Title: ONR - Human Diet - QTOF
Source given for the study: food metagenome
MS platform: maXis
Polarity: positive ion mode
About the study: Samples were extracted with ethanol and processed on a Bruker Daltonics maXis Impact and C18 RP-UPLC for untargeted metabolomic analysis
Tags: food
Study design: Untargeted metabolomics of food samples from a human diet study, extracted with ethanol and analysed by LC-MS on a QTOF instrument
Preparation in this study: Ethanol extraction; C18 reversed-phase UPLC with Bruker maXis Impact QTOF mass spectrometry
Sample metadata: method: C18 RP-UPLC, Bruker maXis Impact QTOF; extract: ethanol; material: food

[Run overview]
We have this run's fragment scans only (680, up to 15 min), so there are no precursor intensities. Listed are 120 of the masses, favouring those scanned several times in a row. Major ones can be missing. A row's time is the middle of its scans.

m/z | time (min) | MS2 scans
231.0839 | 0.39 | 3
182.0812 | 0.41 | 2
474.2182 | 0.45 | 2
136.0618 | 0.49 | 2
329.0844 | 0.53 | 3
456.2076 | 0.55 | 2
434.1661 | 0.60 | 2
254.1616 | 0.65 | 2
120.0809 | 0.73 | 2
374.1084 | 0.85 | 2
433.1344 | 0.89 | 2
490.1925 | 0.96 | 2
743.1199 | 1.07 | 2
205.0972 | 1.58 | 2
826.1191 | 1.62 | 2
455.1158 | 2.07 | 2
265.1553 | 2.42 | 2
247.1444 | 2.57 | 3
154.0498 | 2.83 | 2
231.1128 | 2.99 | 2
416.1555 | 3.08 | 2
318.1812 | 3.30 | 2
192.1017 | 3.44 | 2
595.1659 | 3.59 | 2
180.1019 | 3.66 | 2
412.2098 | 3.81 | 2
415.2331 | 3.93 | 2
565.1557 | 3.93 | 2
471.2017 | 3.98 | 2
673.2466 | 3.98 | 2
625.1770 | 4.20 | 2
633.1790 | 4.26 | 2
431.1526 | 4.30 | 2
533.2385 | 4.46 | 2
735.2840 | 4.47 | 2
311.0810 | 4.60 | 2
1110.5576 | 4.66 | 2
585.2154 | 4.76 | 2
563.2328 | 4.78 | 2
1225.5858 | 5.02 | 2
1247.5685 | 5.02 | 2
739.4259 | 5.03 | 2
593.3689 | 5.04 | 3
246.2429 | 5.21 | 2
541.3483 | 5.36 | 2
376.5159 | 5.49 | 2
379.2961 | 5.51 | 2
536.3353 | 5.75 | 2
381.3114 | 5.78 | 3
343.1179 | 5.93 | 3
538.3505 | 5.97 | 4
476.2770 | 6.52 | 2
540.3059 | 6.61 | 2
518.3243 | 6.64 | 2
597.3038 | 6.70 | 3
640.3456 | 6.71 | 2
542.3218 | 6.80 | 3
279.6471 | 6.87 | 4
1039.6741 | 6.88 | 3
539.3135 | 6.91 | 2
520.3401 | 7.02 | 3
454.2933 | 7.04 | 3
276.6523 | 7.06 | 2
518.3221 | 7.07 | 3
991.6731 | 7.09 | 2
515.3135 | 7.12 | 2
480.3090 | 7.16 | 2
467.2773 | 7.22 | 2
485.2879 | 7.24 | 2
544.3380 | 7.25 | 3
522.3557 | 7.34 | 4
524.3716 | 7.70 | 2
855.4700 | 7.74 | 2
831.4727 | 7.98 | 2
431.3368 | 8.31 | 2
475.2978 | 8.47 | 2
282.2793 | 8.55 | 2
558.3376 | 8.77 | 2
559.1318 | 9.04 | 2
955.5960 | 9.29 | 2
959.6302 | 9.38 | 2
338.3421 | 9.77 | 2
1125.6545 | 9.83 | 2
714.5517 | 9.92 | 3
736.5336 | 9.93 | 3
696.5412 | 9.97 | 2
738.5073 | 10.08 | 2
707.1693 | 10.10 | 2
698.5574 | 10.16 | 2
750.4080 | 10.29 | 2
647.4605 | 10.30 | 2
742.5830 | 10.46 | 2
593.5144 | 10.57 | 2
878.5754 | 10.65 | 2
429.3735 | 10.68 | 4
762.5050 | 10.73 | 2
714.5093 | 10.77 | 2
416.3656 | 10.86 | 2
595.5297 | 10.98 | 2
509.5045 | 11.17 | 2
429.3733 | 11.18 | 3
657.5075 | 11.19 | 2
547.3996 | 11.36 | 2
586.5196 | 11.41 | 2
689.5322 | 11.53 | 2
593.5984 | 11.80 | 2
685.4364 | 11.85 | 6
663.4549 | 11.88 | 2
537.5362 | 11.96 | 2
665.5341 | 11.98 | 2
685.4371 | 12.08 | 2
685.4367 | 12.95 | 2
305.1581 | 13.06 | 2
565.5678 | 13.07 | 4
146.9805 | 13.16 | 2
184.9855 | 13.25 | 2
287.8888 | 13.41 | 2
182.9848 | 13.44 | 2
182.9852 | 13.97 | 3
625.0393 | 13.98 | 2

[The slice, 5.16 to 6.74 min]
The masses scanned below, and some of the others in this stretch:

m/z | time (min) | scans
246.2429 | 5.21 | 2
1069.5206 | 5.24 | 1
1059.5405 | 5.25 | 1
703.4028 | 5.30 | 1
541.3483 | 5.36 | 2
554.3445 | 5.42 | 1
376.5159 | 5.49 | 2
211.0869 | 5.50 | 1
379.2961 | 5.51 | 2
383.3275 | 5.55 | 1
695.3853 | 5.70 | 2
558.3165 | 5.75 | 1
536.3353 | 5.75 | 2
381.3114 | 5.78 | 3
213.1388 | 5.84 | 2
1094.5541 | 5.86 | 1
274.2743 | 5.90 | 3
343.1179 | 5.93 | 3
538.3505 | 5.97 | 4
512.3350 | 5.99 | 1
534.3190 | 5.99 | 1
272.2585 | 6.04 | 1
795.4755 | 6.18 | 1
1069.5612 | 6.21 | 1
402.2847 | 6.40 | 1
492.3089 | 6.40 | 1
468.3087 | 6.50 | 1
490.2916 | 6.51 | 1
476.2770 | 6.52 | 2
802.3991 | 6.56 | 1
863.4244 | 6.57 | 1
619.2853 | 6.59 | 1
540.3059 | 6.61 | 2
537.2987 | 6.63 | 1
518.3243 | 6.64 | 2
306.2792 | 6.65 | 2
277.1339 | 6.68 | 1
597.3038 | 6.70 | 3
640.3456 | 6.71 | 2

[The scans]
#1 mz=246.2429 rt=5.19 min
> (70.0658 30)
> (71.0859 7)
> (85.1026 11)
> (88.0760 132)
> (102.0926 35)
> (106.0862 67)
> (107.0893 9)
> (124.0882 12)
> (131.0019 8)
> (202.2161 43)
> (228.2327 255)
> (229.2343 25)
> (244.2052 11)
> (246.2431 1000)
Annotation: The ion is C14H32NO2+. Confidence 1.00.
Assigned peaks: 202.2161 C12H28NO+ loss of C2H4O | 228.2327 C14H30NO+ loss of H2O | 246.2431 C14H32NO2+ (precursor)

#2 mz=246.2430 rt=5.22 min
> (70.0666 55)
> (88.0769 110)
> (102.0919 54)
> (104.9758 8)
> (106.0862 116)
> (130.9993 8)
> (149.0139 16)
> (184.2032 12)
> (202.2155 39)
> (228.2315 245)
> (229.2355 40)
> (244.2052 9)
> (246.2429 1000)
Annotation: The ion is C14H32NO2+. This scan alone may not settle the call. Confidence 0.98.
Assigned peaks: 228.2315 C14H30NO+ loss of H2O | 246.2429 C14H32NO2+ (precursor)

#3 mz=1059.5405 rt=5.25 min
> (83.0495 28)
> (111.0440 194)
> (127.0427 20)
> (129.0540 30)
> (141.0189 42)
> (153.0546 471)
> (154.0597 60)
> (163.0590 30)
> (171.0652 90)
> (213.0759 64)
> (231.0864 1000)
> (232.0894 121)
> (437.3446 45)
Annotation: The ion is C52H83O22+. Confidence 0.99.
Assigned peaks: 111.0440 C6H7O2+ | 141.0189 C6H5O4+ | 153.0546 C8H9O3+ | 171.0652 C8H11O4+ | 213.0759 C10H13O5+ | 231.0864 C10H15O6+

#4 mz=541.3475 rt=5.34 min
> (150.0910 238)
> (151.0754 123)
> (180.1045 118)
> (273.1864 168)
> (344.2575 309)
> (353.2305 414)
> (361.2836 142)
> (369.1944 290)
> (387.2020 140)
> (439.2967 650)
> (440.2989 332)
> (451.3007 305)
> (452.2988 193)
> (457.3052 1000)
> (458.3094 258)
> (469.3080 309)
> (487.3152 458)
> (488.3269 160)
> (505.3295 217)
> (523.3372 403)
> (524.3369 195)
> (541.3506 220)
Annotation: Likely formula C28H48N2O8 ([M+H]+, ion C28H49N2O8+). Confidence 0.73.
Assigned peaks: 150.0910 C9H12NO+ | 151.0754 C9H11O2+ | 344.2575 C22H34NO2+ | 387.2020 C19H31O8+ | 439.2967 C27H39N2O3+ | 451.3007 C21H43N2O8+ loss of C7H6 | 457.3052 C27H41N2O4+ | 469.3080 C28H41N2O4+ | 488.3269 C28H44N2O5+• | 505.3295 C28H45N2O6+ loss of 2 H2O | 523.3372 C28H47N2O7+ loss of H2O | 541.3506 C28H49N2O8+ (precursor)

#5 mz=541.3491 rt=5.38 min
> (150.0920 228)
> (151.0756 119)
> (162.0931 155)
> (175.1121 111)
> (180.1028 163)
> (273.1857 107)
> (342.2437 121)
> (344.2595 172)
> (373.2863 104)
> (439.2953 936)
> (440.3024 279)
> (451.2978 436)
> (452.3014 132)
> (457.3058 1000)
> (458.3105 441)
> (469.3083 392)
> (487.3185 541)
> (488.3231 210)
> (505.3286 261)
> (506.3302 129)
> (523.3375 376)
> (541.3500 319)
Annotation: Likely formula C28H48N2O8 ([M+H]+, ion C28H49N2O8+). Confidence 0.74.
Assigned peaks: 150.0920 C9H12NO+ | 151.0756 C9H11O2+ | 175.1121 C12H15O+ | 180.1028 C10H14NO2+ | 273.1857 C18H25O2+ | 344.2595 C22H34NO2+ | 373.2863 C23H37N2O2+ | 439.2953 C27H39N2O3+ | 440.3024 C24H42NO6+ | 451.2978 C28H39N2O3+ | 457.3058 C27H41N2O4+ | 469.3083 C28H41N2O4+ | 487.3185 C28H43N2O5+ loss of 3 H2O | 505.3286 C28H45N2O6+ loss of 2 H2O | 523.3375 C28H47N2O7+ loss of H2O | 541.3500 C28H49N2O8+ (precursor)

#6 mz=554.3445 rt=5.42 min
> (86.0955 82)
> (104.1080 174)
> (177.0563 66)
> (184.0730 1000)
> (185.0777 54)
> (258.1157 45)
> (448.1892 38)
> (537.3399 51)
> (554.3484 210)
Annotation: Tentative composition C26H53NO9P+. The call may need more than this one scan. Confidence 0.55.
Assigned peaks: 104.1080 C5H14NO+ | 184.0730 C5H15NO4P+ | 554.3484 C26H53NO9P+ (precursor)

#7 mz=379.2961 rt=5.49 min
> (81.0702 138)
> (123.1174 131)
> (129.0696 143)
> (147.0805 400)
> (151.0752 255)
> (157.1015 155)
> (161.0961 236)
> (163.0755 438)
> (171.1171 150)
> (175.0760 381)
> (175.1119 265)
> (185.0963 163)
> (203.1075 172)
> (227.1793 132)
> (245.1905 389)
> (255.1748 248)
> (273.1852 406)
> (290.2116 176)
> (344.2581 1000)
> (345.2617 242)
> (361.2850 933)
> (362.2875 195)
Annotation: Likely formula C22H38N2O3 ([M+H]+, ion C22H39N2O3+). Confidence 0.77.
Assigned peaks: 81.0702 C6H9+ | 123.1174 C9H15+ | 129.0696 C10H9+ | 147.0805 C10H11O+ | 151.0752 C9H11O2+ | 157.1015 C12H13+ | 161.0961 C11H13O+ | 163.0755 C10H11O2+ | 171.1171 C13H15+ | 175.0760 C11H11O2+ | 175.1119 C12H15O+ | 185.0963 C13H13O+ | 203.1075 C13H15O2+ | 245.1905 C17H25O+ | 290.2116 C18H28NO2+ loss of C4H11NO | 344.2581 C22H34NO2+ loss of H2O + NH3 | 361.2850 C22H37N2O2+ loss of H2O

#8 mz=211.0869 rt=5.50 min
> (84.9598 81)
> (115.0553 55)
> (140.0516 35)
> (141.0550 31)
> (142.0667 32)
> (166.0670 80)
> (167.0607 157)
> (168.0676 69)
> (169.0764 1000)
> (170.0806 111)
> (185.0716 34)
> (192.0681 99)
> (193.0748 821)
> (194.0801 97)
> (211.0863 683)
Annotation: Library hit: 1-acetyl beta carboline; C13H10N2O; [M+H]+; c1(C(C)=O)nccc2c1[nH]c1ccccc12. Class: Alkaloids and derivatives > Harmala alkaloids.
Assigned peaks: 167.0607 C11H7N2+ loss of C2H4O | 169.0764 C11H9N2+ loss of C2H2O | 185.0716 C11H9N2O+ loss of C2H2 | 211.0863 C13H11N2O+ (precursor)

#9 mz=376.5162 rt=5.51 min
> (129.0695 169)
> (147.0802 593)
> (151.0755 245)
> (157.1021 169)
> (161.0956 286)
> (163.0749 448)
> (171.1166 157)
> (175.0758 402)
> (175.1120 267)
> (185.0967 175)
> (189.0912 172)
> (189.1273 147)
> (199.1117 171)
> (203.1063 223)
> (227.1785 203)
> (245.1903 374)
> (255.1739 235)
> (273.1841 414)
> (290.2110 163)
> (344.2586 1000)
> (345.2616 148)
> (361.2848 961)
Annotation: Low-mass fragments fit 171.1166 C13H15+, 129.0695 C10H9+. Formula: undetermined. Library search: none.

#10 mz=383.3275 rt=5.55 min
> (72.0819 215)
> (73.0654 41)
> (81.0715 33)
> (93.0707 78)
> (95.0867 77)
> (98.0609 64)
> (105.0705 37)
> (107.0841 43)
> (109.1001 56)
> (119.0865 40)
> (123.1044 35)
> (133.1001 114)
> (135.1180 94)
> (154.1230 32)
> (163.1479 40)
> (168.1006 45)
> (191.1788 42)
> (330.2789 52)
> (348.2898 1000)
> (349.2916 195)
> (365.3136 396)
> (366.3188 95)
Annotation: Tentative composition C22H43N2O3+. The call may need more than this one scan. Confidence 0.55.
Assigned peaks: 73.0654 C4H9O+ | 93.0707 C7H9+ | 98.0609 C5H8NO+ | 119.0865 C9H11+ | 135.1180 C10H15+ | 191.1788 C14H23+ | 330.2789 C22H36NO+ loss of 2 H2O + NH3 | 348.2898 C22H38NO2+ loss of H2O + NH3

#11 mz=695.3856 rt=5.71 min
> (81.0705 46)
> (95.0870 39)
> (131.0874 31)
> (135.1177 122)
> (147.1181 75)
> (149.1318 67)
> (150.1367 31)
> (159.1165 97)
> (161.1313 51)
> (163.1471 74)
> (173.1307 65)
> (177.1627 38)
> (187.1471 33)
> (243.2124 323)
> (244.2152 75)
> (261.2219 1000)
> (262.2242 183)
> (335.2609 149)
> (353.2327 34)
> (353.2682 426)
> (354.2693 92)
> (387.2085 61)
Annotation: Tentative composition C33H59O15+. This ion alone may not settle the call. Confidence 0.62.
Assigned peaks: 81.0705 C6H9+ | 135.1177 C10H15+ | 149.1318 C11H17+ | 159.1165 C12H15+ | 261.2219 C18H29O+ | 353.2682 C21H37O4+

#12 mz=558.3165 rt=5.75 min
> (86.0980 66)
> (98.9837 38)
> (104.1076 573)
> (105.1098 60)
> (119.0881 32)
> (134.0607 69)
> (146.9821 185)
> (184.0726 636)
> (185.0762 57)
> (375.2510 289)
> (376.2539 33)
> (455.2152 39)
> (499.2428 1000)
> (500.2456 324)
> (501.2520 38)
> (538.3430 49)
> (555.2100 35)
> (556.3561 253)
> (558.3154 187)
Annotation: Likely formula C26H50NO8P ([M+Na]+, ion C26H50NNaO8P+). Confidence 0.93. Likely class: Glycerophospholipids.
Assigned peaks: 104.1076 C5H14NO+ | 134.0607 C8H8NO+ | 146.9821 C2H5NaO4P+ | 375.2510 C21H36NaO4+ | 499.2428 C23H41NaO8P+ loss of C3H9N | 558.3154 C26H50NNaO8P+ (precursor)

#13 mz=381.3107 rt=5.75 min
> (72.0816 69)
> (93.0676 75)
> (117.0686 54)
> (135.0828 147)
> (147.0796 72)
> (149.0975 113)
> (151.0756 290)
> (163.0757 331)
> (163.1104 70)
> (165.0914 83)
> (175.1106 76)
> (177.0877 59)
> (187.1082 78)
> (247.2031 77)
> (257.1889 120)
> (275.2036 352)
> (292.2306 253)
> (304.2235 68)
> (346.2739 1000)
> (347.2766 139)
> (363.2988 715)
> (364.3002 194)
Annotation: Precursor loses H2O + NH3 to 346.2739. Low-mass fragments fit 165.0914 C10H13O2+. Formula: undetermined. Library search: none.

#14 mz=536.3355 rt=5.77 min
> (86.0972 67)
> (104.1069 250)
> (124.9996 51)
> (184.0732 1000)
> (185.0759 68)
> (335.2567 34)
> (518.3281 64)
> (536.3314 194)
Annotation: Elutes with scan 12, and together they fit one molecule, C26H50NO8P, as [M+Na]+ there and [M+H]+ here. A weak lead: LPC 18:2;O, C26H50NO8P, [M+H]+. Confidence 0.94.
Assigned peaks: 86.0972 C5H12N+ | 104.1069 C5H14NO+ | 124.9996 C2H6O4P+ | 184.0732 C5H15NO4P+ | 536.3314 C26H51NO8P+ (precursor)

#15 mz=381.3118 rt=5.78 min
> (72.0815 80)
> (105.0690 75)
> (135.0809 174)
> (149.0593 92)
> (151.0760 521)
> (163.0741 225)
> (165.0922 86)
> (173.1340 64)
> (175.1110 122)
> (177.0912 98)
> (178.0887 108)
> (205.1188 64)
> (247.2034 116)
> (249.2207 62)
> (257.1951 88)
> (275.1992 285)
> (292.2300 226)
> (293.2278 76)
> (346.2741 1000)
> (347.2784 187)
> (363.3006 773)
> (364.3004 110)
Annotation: Precursor loses H2O to 363.3006, H2O + NH3 to 346.2741. Tentative formulas, best first: C22H41N2O3+, score 0.94. If right, neutral C22H40N2O3, [M+H]+. Assuming C22H41N2O3+: peaks explained: 363.3006 C22H39N2O2+, 346.2741 C22H36NO2+, 249.2207 C17H29O+, 177.0912 C11H13O2+, 175.1110 C12H15O+, 165.0922 C10H13O2+, 151.0760 C9H11O2+, 149.0593 C9H9O2+, 135.0809 C9H11O+, 105.0690 C8H9+, 72.0815 C4H10N+. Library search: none.

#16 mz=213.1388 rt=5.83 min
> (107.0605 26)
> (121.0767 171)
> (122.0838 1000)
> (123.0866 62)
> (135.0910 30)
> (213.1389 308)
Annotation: Likely formula C14H16N2 ([M+H]+, ion C14H17N2+). Confidence 1.00.
Assigned peaks: 121.0767 C7H9N2+ loss of C7H8 | 122.0838 C7H10N2+• | 213.1389 C14H17N2+ (precursor)
Ranked candidates for C14H16N2 [M+H]+: 3,5-dimethyl-2-(2-phenylethyl)pyrazine, Cc1cnc(CCc2ccccc2)c(C)n1: 9% | 2,5-dimethyl-3-(2-phenylethyl)pyrazine, Cc1cnc(C)c(CCc2ccccc2)n1 (in silico): 3% | something else: 88%

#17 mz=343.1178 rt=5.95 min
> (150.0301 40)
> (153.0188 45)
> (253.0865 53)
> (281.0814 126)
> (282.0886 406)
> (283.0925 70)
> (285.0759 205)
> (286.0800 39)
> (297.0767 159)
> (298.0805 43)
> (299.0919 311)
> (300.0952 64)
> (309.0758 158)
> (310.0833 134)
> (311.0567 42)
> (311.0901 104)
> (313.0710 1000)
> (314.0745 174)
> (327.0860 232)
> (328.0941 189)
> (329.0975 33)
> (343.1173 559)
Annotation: C19H18O6, seen as [M+H]+. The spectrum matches Scutellarein tetramethyl ether, COc1ccc(-c2cc(=O)c3c(OC)c(OC)c(OC)cc3o2)cc1 (MSI level 2).
Assigned peaks: 153.0188 C7H5O4+ | 253.0865 C16H13O3+ loss of C3H6O3 | 281.0814 C17H13O4+ loss of C2H6O2 | 282.0886 C17H14O4+• | 285.0759 C16H13O5+ loss of C3H6O | 297.0767 C17H13O5+ loss of C2H6O | 299.0919 C17H15O5+ loss of C2H4O | 309.0758 C18H13O5+ | 310.0833 C18H14O5+• | 313.0710 C17H13O6+ loss of C2H6 | 327.0860 C18H15O6+ loss of CH4 | 328.0941 C18H16O6+• | 343.1173 C19H19O6+ (precursor)

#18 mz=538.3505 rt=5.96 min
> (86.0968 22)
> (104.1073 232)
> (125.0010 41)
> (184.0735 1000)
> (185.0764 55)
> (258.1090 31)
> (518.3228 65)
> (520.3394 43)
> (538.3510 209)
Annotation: Likely formula C26H52NO8P ([M+H]+, ion C26H53NO8P+). Confidence 0.98.
Assigned peaks: 104.1073 C5H14NO+ | 184.0735 C5H15NO4P+ | 520.3394 C26H51NO7P+ loss of H2O | 538.3510 C26H53NO8P+ (precursor)

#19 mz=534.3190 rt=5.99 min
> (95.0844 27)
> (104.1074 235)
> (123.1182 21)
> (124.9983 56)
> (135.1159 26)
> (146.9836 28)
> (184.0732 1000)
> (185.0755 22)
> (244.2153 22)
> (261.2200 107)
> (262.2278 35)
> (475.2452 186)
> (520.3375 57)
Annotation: The ion is C24H50NNaO8P+. Confidence 0.94. Likely class: Glycerophospholipids. This ion alone may not settle the call.
Assigned peaks: 104.1074 C5H14NO+ | 261.2200 C16H30NaO+ | 475.2452 C21H41NaO8P+ loss of C3H9N

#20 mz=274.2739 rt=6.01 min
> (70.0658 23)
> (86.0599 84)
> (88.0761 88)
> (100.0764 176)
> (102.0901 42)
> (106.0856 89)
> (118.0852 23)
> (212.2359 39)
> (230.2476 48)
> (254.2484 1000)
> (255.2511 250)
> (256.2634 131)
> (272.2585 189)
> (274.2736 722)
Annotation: The ion is C16H36NO2+.

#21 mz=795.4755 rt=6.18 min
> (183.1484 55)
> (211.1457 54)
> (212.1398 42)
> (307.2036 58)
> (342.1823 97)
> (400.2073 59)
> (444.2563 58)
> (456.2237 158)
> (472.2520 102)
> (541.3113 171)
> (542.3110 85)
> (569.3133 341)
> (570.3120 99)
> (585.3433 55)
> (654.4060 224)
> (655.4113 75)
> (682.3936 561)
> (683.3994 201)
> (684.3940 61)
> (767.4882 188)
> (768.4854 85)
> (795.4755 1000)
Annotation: Likely formula C41H62N8O8 ([M+H]+, ion C41H63N8O8+). Confidence 0.98. Likely class: Carboxylic acids and derivatives.
Assigned peaks: 212.1398 C10H18N3O2+ | 307.2036 C20H25N3+• | 342.1823 C19H24N3O3+ | 444.2563 C18H34N7O6+ | 456.2237 C23H30N5O5+ | 472.2520 C19H34N7O7+ | 569.3133 C33H45O8+ | 654.4060 C30H54N8O8+• | 682.3936 C35H52N7O7+ | 684.3940 C34H52N8O7+• | 795.4755 C41H63N8O8+ (precursor)
Ranked candidates for C41H62N8O8 [M+H]+: CC(C)CC1N=C(O)C(CC(C)C)N=C(O)C(CC(C)C)N=C(O)CN=C(O)CN=C(O)C(Cc2ccccc2)N=C(O)C2CCCN2C(=O)C2CCCN2C1=O: 20% | CCC(C)C1N=C(O)C(CC(C)C)N=C(O)C(CC(C)C)N=C(O)CN=C(O)CN=C(O)C(Cc2ccccc2)N=C(O)C2CCCN2C(=O)C2CCCN2C1=O (in silico): 5% | CCC(C)C1N=C(O)C(CC(C)C)N=C(O)CN=C(O)CN=C(O)C(Cc2ccccc2)N=C(O)C2CCCN2C(=O)C2CCCN2C(=O)C(CC(C)C)N=C1O (in silico): 5% | CCC(C)C1N=C(O)CN=C(O)CN=C(O)C(Cc2ccccc2)N=C(O)C2CCCN2C(=O)C2CCCN2C(=O)C(CC(C)C)N=C(O)C(CC(C)C)N=C1O (in silico): 3% | something else: 67%

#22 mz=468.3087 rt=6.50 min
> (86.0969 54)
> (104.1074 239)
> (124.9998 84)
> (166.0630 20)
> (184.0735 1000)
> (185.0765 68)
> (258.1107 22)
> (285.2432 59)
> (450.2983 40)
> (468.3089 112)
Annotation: Fragments are those of a lysophosphatidylcholine. Mass fits LPC 14:0, C22H46NO7P, as [M+H]+.
Assigned peaks: 86.0969 C5H12N+ | 104.1074 C5H14NO+ | 124.9998 C2H6O4P+ | 184.0735 C5H15NO4P+ | 285.2432 C17H33O3+ | 450.2983 C22H45NO6P+ loss of H2O | 468.3089 C22H47NO7P+ (precursor)

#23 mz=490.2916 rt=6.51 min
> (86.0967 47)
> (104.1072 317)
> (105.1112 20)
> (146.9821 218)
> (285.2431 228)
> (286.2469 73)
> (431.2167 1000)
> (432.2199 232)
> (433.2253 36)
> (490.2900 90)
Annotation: Elutes with scan 22, and together they fit one molecule, C22H46NO7P, as [M+H]+ there and [M+Na]+ here. Level 3: C22H46NO7P | [M+Na]+ | LPC 14:0 or isomer.
Assigned peaks: 86.0967 C5H12N+ | 104.1072 C5H14NO+ | 146.9821 C2H5NaO4P+ | 285.2431 C17H33O3+ | 431.2167 C19H37NaO7P+ loss of C3H9N | 490.2900 C22H46NNaO7P+ (precursor)

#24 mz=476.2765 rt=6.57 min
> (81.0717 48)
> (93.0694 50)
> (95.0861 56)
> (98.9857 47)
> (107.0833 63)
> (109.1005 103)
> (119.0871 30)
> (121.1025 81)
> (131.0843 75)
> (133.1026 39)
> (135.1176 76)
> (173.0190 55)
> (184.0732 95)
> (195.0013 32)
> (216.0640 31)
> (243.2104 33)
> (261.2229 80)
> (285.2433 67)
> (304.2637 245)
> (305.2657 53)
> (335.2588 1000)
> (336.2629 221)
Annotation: The ion is C23H43NO7P+. Confidence 1.00.
Assigned peaks: 93.0694 C7H9+ | 95.0861 C7H11+ | 109.1005 C8H13+ | 135.1176 C10H15+ | 184.0732 C5H15NO4P+ | 285.2433 C17H33O3+ | 304.2637 C20H34NO+ | 335.2588 C21H35O3+

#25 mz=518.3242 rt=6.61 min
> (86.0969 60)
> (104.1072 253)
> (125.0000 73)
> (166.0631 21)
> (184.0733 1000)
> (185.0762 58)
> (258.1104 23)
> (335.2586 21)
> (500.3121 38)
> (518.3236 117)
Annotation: Lipid: LPC 18:3 (C26H48NO7P, [M+H]+). The chain is known only by its carbons and double bonds.
Assigned peaks: 86.0969 C5H12N+ | 104.1072 C5H14NO+ | 125.0000 C2H6O4P+ | 184.0733 C5H15NO4P+ | 518.3236 C26H49NO7P+ (precursor)

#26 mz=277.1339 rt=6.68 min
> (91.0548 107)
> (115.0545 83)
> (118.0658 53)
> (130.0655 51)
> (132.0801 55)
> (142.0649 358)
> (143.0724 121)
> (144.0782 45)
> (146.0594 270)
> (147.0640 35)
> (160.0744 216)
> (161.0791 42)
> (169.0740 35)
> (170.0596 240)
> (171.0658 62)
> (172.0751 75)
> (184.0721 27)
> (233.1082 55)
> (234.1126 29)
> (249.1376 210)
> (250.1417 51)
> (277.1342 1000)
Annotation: The ion is C18H17N2O+. Confidence 1.00.
Assigned peaks: 91.0548 C7H7+ | 115.0545 C9H7+ | 118.0658 C8H8N+ | 130.0655 C9H8N+ | 132.0801 C9H10N+ | 142.0649 C10H8N+ | 143.0724 C10H9N+• | 146.0594 C9H8NO+ | 170.0596 C11H8NO+ | 172.0751 C11H10NO+ | 233.1082 C16H13N2+ loss of C2H4O | 277.1342 C18H17N2O+ (precursor)

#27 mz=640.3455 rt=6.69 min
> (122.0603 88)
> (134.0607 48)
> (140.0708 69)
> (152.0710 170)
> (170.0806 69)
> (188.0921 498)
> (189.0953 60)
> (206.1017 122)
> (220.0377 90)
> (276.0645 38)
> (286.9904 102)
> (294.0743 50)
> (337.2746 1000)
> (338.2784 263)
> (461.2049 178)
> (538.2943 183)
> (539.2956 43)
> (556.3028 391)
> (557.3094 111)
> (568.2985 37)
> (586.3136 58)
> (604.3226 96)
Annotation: Likely formula C29H54NO12P ([M+H]+, ion C29H55NO12P+). Confidence 0.97. Likely class: Glycerophospholipids.
Assigned peaks: 122.0603 C7H8NO+ | 134.0607 C8H8NO+ | 140.0708 C7H10NO2+ | 152.0710 C8H10NO2+ | 170.0806 C8H12NO3+ | 188.0921 C8H14NO4+ | 206.1017 C8H16NO5+ | 220.0377 C7H11NO5P+ | 294.0743 C10H17NO7P+ | 337.2746 C21H37O3+ | 538.2943 C28H45NO7P+ | 556.3028 C28H47NO8P+ | 557.3094 C25H50O11P+ loss of C4H5NO | 586.3136 C29H49NO9P+ loss of 3 H2O
Ranked candidates for C29H54NO12P [M+H]+: CCCCCC=CCC=CCCCCCCCC(=O)OCC(O)COP(=O)(O)OCCNCC1(O)OCC(O)C(O)C1O: 44% | CCCCCC=CCC=CCCCCCCCC(=O)OC(CO)COP(=O)(O)OCCNCC1(O)OCC(O)C(O)C1O: 27% | Hexosyl LPE 18:2, CCCCCC=CCC=CCCCCCCCC(=O)OC(CO)COP(=O)(O)OCCNC1OC(CO)C(O)C(O)C1O: 6% | something else: 23%

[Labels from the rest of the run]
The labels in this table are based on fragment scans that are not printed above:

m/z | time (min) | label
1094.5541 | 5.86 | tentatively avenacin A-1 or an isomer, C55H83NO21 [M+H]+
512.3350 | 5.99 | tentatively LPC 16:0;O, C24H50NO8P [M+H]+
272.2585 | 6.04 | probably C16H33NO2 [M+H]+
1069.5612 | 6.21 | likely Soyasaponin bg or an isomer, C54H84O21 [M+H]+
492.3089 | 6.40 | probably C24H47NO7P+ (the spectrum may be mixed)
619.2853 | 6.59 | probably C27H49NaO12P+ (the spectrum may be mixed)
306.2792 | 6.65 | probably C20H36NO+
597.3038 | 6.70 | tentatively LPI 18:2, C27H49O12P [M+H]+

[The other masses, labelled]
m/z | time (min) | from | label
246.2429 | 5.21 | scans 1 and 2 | C14H32NO2+
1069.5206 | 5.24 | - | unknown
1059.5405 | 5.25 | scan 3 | C52H83O22+
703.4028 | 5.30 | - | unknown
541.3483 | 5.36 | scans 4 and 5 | probably C28H48N2O8 [M+H]+
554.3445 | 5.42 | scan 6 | tentatively C26H53NO9P+
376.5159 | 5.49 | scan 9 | unknown
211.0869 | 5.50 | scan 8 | putatively 1-acetyl beta carboline, C13H10N2O [M+H]+
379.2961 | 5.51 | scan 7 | probably C22H38N2O3 [M+H]+
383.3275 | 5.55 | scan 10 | tentatively C22H43N2O3+
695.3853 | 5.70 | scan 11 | tentatively C33H59O15+
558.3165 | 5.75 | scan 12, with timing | probably [M+Na]+ of the molecule that gives 536.3353 (tentatively LPC 18:2;O)
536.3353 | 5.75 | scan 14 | tentatively LPC 18:2;O, C26H50NO8P [M+H]+
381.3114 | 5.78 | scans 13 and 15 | unknown
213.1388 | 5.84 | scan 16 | probably C14H16N2 [M+H]+
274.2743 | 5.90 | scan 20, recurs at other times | probably C16H36NO2+ (perhaps background, or a peak's tail)
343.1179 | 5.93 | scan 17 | putatively Scutellarein tetramethyl ether, C19H18O6 [M+H]+
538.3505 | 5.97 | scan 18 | probably C26H52NO8P [M+H]+
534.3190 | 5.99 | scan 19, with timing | probably [M+Na]+ of the molecule that gives 512.3350 (tentatively LPC 16:0;O)
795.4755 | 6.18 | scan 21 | probably C41H62N8O8 [M+H]+
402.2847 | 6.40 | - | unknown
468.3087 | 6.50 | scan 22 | LPC 14:0, C22H46NO7P [M+H]+
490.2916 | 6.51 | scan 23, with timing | probably [M+Na]+ of the molecule that gives 468.3087 (LPC 14:0)
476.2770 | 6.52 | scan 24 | C23H43NO7P+
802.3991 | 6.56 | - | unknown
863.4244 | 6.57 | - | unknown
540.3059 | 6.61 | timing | probably [M+Na]+ of the molecule that gives 518.3243 (LPC 18:3)
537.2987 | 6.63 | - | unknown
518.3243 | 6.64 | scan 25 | LPC 18:3, C26H48NO7P [M+H]+
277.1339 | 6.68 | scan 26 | C18H17N2O+
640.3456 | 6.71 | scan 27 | probably C29H54NO12P [M+H]+

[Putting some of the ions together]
- At 5.75 min, 2 masses probably come from one molecule, tentatively LPC 18:2;O (C26H50NO8P): 536.3353 [M+H]+ and 558.3165 [M+Na]+.
- At 5.99 min, 2 masses probably come from one molecule, tentatively LPC 16:0;O (C24H50NO8P): 512.3350 [M+H]+ and 534.3190 [M+Na]+.
- At 6.50 min, 2 masses probably come from one molecule, LPC 14:0 (C22H46NO7P): 468.3087 [M+H]+ and 490.2916 [M+Na]+.
- At 6.64 min, 2 masses probably come from one molecule, LPC 18:3 (C26H48NO7P): 518.3243 [M+H]+ and 540.3059 [M+Na]+.